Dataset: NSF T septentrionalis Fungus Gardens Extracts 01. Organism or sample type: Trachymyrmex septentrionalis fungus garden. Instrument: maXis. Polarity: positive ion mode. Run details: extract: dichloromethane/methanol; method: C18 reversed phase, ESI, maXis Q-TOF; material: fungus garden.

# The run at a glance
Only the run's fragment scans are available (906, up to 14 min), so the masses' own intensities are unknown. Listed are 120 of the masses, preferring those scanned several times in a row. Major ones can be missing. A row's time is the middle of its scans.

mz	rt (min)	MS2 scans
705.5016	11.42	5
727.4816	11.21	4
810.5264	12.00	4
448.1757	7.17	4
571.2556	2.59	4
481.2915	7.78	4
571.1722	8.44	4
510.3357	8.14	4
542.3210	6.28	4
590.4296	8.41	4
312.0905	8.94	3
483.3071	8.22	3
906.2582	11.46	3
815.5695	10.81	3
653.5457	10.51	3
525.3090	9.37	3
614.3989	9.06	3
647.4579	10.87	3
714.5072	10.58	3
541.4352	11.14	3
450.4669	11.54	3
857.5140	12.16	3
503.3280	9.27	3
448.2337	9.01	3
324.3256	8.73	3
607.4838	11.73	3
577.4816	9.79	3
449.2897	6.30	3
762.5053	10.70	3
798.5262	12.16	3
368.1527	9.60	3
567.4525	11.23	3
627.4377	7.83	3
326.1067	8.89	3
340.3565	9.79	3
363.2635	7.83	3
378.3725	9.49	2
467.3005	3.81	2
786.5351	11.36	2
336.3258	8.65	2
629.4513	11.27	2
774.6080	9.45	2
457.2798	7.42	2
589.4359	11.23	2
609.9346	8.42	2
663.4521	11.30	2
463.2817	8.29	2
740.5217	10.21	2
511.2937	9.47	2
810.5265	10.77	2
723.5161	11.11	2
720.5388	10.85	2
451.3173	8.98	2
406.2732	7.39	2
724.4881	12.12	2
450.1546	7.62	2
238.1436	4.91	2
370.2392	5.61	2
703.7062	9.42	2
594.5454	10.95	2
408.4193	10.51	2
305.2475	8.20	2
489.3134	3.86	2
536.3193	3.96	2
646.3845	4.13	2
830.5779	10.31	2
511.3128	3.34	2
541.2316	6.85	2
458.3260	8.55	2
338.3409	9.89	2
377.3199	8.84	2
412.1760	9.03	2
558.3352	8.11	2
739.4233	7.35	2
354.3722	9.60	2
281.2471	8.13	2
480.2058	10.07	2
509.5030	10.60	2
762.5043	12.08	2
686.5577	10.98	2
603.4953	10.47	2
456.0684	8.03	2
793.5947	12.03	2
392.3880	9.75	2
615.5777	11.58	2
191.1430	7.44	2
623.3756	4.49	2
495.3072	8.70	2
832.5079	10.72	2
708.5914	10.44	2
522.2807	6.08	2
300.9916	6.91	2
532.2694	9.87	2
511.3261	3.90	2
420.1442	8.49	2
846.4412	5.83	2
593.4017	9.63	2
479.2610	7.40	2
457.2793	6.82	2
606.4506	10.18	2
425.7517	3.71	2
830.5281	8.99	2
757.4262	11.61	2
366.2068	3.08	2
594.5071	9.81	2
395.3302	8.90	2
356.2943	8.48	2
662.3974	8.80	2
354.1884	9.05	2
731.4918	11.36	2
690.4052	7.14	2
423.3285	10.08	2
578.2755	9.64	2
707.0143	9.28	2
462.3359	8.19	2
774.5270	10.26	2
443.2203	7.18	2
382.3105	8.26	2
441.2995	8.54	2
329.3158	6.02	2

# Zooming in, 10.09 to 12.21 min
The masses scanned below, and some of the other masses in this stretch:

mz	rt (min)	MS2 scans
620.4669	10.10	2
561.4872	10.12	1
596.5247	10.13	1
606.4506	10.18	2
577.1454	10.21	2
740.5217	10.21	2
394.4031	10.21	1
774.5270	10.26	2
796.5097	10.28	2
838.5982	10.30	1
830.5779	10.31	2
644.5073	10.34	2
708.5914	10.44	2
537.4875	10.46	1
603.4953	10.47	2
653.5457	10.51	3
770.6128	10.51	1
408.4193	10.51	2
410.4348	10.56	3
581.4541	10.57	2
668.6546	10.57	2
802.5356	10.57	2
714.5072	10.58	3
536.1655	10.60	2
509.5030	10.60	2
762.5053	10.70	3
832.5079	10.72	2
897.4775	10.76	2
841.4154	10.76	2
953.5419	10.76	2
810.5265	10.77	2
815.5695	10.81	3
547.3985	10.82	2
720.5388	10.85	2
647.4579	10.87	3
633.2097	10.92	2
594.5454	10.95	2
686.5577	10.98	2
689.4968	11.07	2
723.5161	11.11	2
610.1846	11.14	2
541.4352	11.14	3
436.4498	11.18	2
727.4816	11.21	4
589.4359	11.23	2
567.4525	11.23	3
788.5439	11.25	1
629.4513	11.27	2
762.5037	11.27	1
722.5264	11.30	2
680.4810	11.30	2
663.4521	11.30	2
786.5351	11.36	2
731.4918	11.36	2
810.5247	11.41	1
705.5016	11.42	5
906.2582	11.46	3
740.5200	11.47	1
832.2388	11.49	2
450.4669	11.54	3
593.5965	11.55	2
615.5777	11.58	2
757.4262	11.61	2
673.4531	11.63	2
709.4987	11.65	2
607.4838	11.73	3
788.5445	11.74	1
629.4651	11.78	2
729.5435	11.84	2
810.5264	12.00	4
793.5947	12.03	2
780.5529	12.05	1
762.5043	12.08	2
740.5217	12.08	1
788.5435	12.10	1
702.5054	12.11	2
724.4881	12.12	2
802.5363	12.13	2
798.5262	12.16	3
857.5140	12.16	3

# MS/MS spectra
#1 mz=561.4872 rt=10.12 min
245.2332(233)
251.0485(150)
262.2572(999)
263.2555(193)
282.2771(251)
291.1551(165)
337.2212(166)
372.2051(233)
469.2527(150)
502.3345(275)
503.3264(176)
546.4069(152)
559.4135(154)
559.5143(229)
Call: Tentative composition C36H65O4+. Much of the strong signal is not assigned to this ion.

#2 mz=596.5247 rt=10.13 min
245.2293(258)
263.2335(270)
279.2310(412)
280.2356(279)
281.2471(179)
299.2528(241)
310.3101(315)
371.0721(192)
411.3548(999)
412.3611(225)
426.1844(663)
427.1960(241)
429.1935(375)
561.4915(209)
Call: Tentative composition C36H70NO5+. Much of the strong signal is not assigned to this ion.

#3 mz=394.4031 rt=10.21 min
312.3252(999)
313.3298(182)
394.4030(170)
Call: Likely formula C26H51NO ([M+H]+, ion C26H52NO+). Class: Fatty Acyls.
Annotated peaks: 394.4030 precursor; 312.3252 C20H42NO+ loss of C6H10
Structure candidates for C26H51NO [M+H]+, most likely first: CCCCCCCCCCCCCCCCCCCC(=O)NC1CCCCC1 (in silico): 0.17; other: 0.83

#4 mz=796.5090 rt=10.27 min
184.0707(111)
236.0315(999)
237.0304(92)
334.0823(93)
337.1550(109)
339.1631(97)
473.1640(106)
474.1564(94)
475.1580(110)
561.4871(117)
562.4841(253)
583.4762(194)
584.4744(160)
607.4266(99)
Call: Likely the lipid PS 35:2 (C41H76NO10P, [M+Na]+). This ion alone may not settle the call.
Annotated peaks: 607.4266 C39H60O3P+; 584.4744 C36H65NaO4+•; 475.1580 C18H31NNaO10P+•

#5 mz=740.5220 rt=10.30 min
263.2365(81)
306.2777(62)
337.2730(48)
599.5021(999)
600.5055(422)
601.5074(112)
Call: Lipid: PE 36:4 (C41H74NO8P, [M+H]+). Sum composition; the individual chains are not resolved.
Annotated peaks: 599.5021 C39H67O4+; 337.2730 C21H37O3+; 306.2777 C20H36NO+; 263.2365 C18H31O+

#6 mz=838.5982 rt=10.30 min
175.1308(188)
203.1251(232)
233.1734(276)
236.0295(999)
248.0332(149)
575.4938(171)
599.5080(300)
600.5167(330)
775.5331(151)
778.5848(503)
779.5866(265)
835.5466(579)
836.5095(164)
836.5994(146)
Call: Tentative composition C45H85NNaO11+. This ion alone may not settle the call.
Annotated peaks: 778.5848 C45H80NO9+; 600.5167 C35H70NO6+; 233.1734 C12H25O4+

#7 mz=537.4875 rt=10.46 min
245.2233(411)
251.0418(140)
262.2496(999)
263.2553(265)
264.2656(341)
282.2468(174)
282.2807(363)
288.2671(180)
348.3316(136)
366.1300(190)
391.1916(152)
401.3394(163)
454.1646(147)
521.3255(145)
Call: Tentative composition C34H65O4+. This ion alone may not settle the call. Much of the strong signal is not assigned to this ion.

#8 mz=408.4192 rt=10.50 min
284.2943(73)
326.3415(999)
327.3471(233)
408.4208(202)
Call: Likely formula C27H53NO ([M+H]+, ion C27H54NO+). Class: Fatty Acyls.
Annotated peaks: 408.4208 precursor; 326.3415 C21H44NO+ loss of C6H10; 284.2943 C18H38NO+

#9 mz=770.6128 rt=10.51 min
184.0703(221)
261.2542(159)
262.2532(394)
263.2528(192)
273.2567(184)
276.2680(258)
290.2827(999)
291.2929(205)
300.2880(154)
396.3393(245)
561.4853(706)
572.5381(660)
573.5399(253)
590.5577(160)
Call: Tentative composition C44H84NO9+.
Annotated peaks: 572.5381 C38H70NO2+; 561.4853 C36H65O4+; 396.3393 C28H44O+•; 300.2880 C18H38NO2+; 290.2827 C20H36N+; 276.2680 C19H34N+; 273.2567 C20H33+; 262.2532 C18H32N+

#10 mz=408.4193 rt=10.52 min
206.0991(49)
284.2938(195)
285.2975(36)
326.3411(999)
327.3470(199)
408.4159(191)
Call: Likely formula C27H53NO ([M+H]+, ion C27H54NO+).
Annotated peaks: 408.4159 precursor; 326.3411 C21H44NO+ loss of C6H10; 284.2938 C18H38NO+

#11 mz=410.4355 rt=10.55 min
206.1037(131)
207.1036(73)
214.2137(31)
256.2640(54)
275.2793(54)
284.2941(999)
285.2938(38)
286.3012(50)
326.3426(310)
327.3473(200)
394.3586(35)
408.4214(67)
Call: Likely formula C27H55NO ([M+H]+, ion C27H56NO+).
Annotated peaks: 326.3426 C21H44NO+ loss of C6H12; 284.2941 C18H38NO+; 256.2640 C16H34NO+
Structure candidates for C27H55NO [M+H]+, most likely first: N-nonyloctadecanamide, CCCCCCCCCCCCCCCCCC(=O)NCCCCCCCCC: 0.13; N-(7-methyloctyl)octadecanamide, CCCCCCCCCCCCCCCCCC(=O)NCCCCCCC(C)C: 0.04; other: 0.83

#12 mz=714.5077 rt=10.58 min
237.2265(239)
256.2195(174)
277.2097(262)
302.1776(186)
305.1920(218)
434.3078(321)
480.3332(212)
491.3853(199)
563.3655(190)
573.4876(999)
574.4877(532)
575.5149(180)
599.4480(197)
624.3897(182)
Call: phosphatidylethanolamine; PE 34:3; C39H72NO8P; [M+H]+.
Annotated peaks: 599.4480 C37H62NO3P+•; 573.4876 C37H65O4+; 491.3853 C27H56O5P+

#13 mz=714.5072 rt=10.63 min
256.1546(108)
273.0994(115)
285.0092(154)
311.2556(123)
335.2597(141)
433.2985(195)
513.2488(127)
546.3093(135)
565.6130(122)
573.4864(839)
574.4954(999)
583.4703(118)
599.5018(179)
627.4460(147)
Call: [M+H]+ of PE 34:3, C39H72NO8P (rule-based lipid annotation).
Annotated peaks: 574.4954 C33H69NO4P+; 573.4864 C37H65O4+; 335.2597 C24H33N+•; 273.0994 C15H15NO4+•; 256.1546 C13H22NO4+

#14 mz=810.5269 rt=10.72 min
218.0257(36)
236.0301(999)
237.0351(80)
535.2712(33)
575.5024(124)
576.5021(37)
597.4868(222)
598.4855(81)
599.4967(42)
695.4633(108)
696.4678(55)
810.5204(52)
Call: Likely formula C42H78NO10P ([M+Na]+, ion C42H78NNaO10P+). Class: Glycerophospholipids.
Annotated peaks: 810.5204 precursor; 236.0301 C5H12NNaO6P+
Structure candidates for C42H78NO10P [M+Na]+, most likely first: CCCCCC=CCC=CCCCCCCCC(=O)OC(COC(=O)CCCCCCCCCCCCCCC)COP(=O)(O)OCCNC(C)C(=O)O: 0.46; other: 0.54

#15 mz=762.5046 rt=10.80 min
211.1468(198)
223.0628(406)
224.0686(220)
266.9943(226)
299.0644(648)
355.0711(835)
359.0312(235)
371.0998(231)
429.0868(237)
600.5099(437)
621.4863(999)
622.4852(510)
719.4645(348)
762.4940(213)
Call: Lipid PE 36:4 (C41H74NO8P, [M+Na]+); chains and positions are not fixed. This ion alone may not settle the call.
Annotated peaks: 719.4645 C39H69NaO8P+ loss of C2H5N; 299.0644 C11H17NaO6P+; 223.0628 C14H9NO2+•

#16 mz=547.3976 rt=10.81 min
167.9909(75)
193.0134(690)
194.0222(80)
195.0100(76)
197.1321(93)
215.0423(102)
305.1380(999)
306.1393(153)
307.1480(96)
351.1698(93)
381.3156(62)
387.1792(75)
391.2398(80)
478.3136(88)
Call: Likely formula C33H54O6 ([M+H]+, ion C33H55O6+).
Annotated peaks: 381.3156 C27H41O+; 305.1380 C17H21O5+; 197.1321 C15H17+; 193.0134 C9H5O5+

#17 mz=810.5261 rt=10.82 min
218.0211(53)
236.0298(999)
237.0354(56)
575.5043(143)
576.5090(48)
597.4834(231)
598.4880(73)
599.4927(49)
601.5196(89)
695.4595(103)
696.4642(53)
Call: Likely formula C42H78NO10P ([M+Na]+, ion C42H78NNaO10P+).
Annotated peaks: 601.5196 C39H69O4+; 575.5043 C37H67O4+; 236.0298 C5H12NNaO6P+
Structure candidates for C42H78NO10P [M+Na]+, most likely first: CCCCCC=CCC=CCCCCCCCC(=O)OC(COC(=O)CCCCCCCCCCCCCCC)COP(=O)(O)OCCNC(C)C(=O)O: 0.46; other: 0.54

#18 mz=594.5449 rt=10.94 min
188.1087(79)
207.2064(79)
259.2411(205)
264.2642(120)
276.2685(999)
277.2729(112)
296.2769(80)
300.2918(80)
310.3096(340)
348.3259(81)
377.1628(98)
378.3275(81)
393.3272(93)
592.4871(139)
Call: Composition C37H72NO4+; not identified further.
Annotated peaks: 348.3259 C23H42NO+; 310.3096 C20H40NO+; 276.2685 C19H34N+; 259.2411 C19H31+

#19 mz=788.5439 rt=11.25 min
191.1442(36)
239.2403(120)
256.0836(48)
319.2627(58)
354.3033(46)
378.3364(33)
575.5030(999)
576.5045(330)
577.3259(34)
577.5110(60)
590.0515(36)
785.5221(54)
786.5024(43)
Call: Composition C42H79NO10P+; not identified further.
Annotated peaks: 575.5030 C37H67O4+; 319.2627 C21H35O2+

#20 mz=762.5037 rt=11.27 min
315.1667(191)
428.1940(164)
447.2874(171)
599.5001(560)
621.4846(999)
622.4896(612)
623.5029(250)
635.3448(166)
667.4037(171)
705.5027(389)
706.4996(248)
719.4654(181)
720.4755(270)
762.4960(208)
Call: Likely the lipid PE 36:4 (C41H74NO8P, [M+Na]+).
Annotated peaks: 762.4960 precursor; 705.5027 C39H73NNaO6P+•; 621.4846 C39H66NaO4+; 447.2874 C23H44O6P+

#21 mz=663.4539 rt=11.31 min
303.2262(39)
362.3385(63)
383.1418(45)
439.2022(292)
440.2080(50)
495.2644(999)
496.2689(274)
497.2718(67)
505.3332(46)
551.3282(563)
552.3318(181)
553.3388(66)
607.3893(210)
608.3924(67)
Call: Putatively Tris(2,4-di-tert-butylphenyl)phosphate (C42H63O4P, [M+H]+): CC(C)(C)c1ccc(OP(=O)(Oc2ccc(C(C)(C)C)cc2C(C)(C)C)Oc2ccc(C(C)(C)C)cc2C(C)(C)C)c(C(C)(C)C)c1 Stereochemistry is not determined.
Annotated peaks: 607.3893 C38H56O4P+ loss of C4H8; 551.3282 C34H48O4P+; 495.2644 C30H40O4P+; 439.2022 C26H32O4P+; 383.1418 C22H24O4P+

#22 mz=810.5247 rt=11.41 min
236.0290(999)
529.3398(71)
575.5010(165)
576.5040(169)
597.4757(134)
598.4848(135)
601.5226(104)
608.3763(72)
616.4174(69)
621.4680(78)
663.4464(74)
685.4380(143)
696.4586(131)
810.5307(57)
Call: A weak lead: PS 36:2, C42H78NO10P, [M+Na]+.
Annotated peaks: 810.5307 precursor; 685.4380 C35H67NaO9P+; 621.4680 C35H66NaO7+; 529.3398 C30H51NaO4P+; 236.0290 C5H12NNaO6P+

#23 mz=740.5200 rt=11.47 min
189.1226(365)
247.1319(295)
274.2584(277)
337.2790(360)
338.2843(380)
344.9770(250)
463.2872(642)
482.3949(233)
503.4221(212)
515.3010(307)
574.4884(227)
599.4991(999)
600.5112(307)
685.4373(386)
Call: Fragments are those of a phosphatidylethanolamine. Mass fits PE 36:4, C41H74NO8P, as [M+H]+.
Annotated peaks: 600.5112 C35H71NO4P+; 515.3010 C26H46NO7P+•; 503.4221 C29H60O4P+; 482.3949 C25H57NO5P+; 338.2843 C24H36N+; 247.1319 C15H19O3+

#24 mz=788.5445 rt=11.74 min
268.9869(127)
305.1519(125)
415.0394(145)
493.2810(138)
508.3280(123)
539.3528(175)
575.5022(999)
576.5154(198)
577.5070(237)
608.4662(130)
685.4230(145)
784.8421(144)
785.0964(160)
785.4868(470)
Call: Tentative composition C42H79NO10P+.
Annotated peaks: 576.5154 C40H66NO+; 575.5022 C37H67O4+; 508.3280 C28H46NO7+

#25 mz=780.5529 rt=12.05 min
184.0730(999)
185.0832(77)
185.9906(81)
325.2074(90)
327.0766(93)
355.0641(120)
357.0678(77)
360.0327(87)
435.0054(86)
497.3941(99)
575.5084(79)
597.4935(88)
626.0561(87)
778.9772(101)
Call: Fragments are those of a phosphatidylcholine. Mass fits PC 36:5, C44H78NO8P, as [M+H]+. Only the total of carbons and double bonds is known.
Annotated peaks: 497.3941 C26H58O6P+; 327.0766 C18H16O4P+; 184.0730 C5H15NO4P+

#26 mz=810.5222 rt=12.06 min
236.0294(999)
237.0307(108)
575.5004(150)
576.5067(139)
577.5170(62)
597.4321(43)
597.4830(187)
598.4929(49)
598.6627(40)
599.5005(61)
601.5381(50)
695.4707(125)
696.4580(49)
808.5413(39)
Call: Likely formula C42H78NO10P ([M+Na]+, ion C42H78NNaO10P+). Class: Glycerophospholipids.
Annotated peaks: 601.5381 C36H73O6+; 236.0294 C5H12NNaO6P+

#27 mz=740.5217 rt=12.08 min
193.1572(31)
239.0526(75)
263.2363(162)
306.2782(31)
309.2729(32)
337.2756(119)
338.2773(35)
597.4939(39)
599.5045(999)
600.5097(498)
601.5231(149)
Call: Fragments are those of a phosphatidylethanolamine. Mass fits PE 36:4, C41H74NO8P, as [M+H]+.
Annotated peaks: 599.5045 C39H67O4+; 337.2756 C24H35N+•; 263.2363 C18H31O+

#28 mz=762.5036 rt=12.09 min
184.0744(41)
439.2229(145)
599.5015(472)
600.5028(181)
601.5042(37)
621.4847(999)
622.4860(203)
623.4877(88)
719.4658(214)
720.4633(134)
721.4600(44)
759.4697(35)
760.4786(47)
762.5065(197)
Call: Comes out with scan 27, and the two masses fit one molecule, C41H74NO8P, as [M+H]+ there and [M+Na]+ here. The ion is then C41H74NNaO8P+.
Annotated peaks: 762.5065 precursor; 621.4847 C39H66NaO4+

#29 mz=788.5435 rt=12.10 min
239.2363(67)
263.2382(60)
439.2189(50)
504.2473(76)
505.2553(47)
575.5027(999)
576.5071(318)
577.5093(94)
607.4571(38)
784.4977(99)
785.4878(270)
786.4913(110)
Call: Likely formula C42H75O10P ([M+NH4]+, ion C42H79NO10P+). Class: Glycerophospholipids.
Annotated peaks: 575.5027 C37H67O4+; 505.2553 C24H42O9P+; 239.2363 C16H31O+

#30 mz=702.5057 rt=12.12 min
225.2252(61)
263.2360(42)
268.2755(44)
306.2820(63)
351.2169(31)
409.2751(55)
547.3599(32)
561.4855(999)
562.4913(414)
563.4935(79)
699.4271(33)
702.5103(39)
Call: [M+H]+ of PE 33:2, C38H72NO8P (rule-based lipid annotation).
Annotated peaks: 702.5103 precursor; 561.4855 C36H65O4+; 263.2360 C18H31O+

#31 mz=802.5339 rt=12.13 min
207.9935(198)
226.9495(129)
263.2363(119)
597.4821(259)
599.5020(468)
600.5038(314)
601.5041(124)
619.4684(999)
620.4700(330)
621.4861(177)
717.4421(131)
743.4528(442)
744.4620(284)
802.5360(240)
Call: Elutes with scan 25, and the two masses fit one molecule, C44H78NO8P, as [M+H]+ there and [M+Na]+ here. Likely the lipid PC 36:5 (C44H78NO8P, [M+Na]+).
Annotated peaks: 802.5360 precursor; 263.2363 C18H31O+

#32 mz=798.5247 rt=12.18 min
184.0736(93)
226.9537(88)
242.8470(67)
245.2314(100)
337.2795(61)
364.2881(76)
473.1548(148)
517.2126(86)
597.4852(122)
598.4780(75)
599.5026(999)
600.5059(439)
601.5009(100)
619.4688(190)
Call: Tentative composition C43H77NO10P+.
Annotated peaks: 601.5009 C35H69O7+; 599.5026 C39H67O4+; 598.4780 C31H69NO7P+; 473.1548 C21H30O10P+; 184.0736 C5H15NO4P+

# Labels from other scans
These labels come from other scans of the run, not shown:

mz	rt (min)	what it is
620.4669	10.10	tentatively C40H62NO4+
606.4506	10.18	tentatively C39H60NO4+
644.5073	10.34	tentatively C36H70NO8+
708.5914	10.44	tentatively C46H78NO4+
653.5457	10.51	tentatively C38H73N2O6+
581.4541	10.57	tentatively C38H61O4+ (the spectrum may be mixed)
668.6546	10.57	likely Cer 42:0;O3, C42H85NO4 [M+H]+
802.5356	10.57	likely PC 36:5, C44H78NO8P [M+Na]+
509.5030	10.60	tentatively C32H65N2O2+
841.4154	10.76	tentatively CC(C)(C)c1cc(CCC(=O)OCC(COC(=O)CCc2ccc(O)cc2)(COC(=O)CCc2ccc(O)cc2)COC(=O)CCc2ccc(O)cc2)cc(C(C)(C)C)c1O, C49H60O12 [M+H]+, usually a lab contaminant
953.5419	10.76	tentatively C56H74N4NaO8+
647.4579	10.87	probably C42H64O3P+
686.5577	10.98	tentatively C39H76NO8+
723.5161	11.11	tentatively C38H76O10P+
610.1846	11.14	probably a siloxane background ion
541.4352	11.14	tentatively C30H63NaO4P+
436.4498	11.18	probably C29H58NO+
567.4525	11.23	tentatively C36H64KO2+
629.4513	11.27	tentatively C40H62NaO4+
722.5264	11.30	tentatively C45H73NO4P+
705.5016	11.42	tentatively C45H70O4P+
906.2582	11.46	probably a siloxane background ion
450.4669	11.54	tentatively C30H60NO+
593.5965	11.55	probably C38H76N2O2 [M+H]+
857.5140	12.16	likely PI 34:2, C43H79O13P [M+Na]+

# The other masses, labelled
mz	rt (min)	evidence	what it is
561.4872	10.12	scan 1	tentatively C36H65O4+ (the spectrum may be mixed)
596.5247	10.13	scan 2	tentatively C36H70NO5+ (the spectrum may be mixed)
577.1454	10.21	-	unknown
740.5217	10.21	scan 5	PE 36:4, C41H74NO8P [M+H]+
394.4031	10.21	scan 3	probably C26H51NO [M+H]+
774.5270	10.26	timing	probably [M+H]+ of the molecule that gives 796.5097 (likely PS 35:2)
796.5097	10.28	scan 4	likely PS 35:2, C41H76NO10P [M+Na]+
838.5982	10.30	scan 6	tentatively C45H85NNaO11+
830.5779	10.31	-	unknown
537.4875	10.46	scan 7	tentatively C34H65O4+ (the spectrum may be mixed)
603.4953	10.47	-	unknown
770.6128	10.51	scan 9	tentatively C44H84NO9+
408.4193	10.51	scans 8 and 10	probably C27H53NO [M+H]+
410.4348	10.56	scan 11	probably C27H55NO [M+H]+
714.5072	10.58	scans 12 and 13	PE 34:3, C39H72NO8P [M+H]+
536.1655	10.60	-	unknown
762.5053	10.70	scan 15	likely PE 36:4, C41H74NO8P [M+Na]+
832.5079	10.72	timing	probably [M+2Na-H]+ of the molecule that gives 810.5265 (C42H78NO10P)
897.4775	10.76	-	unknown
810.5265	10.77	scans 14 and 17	probably C42H78NO10P [M+Na]+
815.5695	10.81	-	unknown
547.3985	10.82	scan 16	probably C33H54O6 [M+H]+
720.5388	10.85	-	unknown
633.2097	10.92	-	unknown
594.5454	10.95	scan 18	C37H72NO4+
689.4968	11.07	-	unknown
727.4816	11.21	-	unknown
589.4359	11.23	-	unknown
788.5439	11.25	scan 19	C42H79NO10P+
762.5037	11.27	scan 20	likely PE 36:4, C41H74NO8P [M+Na]+
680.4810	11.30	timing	probably [M+NH4]+ of the molecule that gives 663.4521 (putatively Tris(2,4-di-tert-butylphenyl)phosphate), usually a lab contaminant
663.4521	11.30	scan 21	putatively Tris(2,4-di-tert-butylphenyl)phosphate, C42H63O4P [M+H]+, usually a lab contaminant
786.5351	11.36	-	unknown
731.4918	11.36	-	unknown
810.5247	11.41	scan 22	tentatively PS 36:2, C42H78NO10P [M+Na]+
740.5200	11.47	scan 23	PE 36:4, C41H74NO8P [M+H]+
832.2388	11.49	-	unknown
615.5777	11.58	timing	probably [M+Na]+ of the molecule that gives 593.5965 (C38H76N2O2)
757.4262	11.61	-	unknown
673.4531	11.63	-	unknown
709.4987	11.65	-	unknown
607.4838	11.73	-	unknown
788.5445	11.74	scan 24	tentatively C42H79NO10P+
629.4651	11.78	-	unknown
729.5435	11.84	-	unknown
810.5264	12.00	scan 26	probably C42H78NO10P [M+Na]+
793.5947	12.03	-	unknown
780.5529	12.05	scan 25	PC 36:5, C44H78NO8P [M+H]+
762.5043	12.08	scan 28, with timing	probably [M+Na]+ of the molecule that gives 740.5217 (PE 36:4)
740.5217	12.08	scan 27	PE 36:4, C41H74NO8P [M+H]+
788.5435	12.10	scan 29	probably C42H75O10P [M+NH4]+
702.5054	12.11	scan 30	PE 33:2, C38H72NO8P [M+H]+
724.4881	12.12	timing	probably [M+Na]+ of the molecule that gives 702.5054 (PE 33:2)
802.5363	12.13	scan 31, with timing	probably [M+Na]+ of the molecule that gives 780.5529 (PC 36:5)
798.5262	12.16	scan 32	tentatively C43H77NO10P+

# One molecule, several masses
- At 10.28 min, 2 masses probably come from one molecule, likely PS 35:2 (C41H76NO10P): 796.5097 [M+Na]+ and 774.5270 [M+H]+.
- At 10.77 min, 2 masses probably come from one molecule, C42H78NO10P: 810.5265 [M+Na]+ and 832.5079 [M+2Na-H]+.
- At 11.30 min, 2 masses probably come from one molecule, putatively Tris(2,4-di-tert-butylphenyl)phosphate (C42H63O4P), usually a lab contaminant: 663.4521 [M+H]+ and 680.4810 [M+NH4]+.
- At 11.55 min, 2 masses probably come from one molecule, C38H76N2O2: 593.5965 [M+H]+ and 615.5777 [M+Na]+.
- At 12.05 min, 2 masses probably come from one molecule, PC 36:5 (C44H78NO8P): 780.5529 [M+H]+ and 802.5363 [M+Na]+.
- At 12.08 min, 2 masses probably come from one molecule, PE 36:4 (C41H74NO8P): 740.5217 [M+H]+ and 762.5043 [M+Na]+.
- At 12.11 min, 2 masses probably come from one molecule, PE 33:2 (C38H72NO8P): 702.5054 [M+H]+ and 724.4881 [M+Na]+.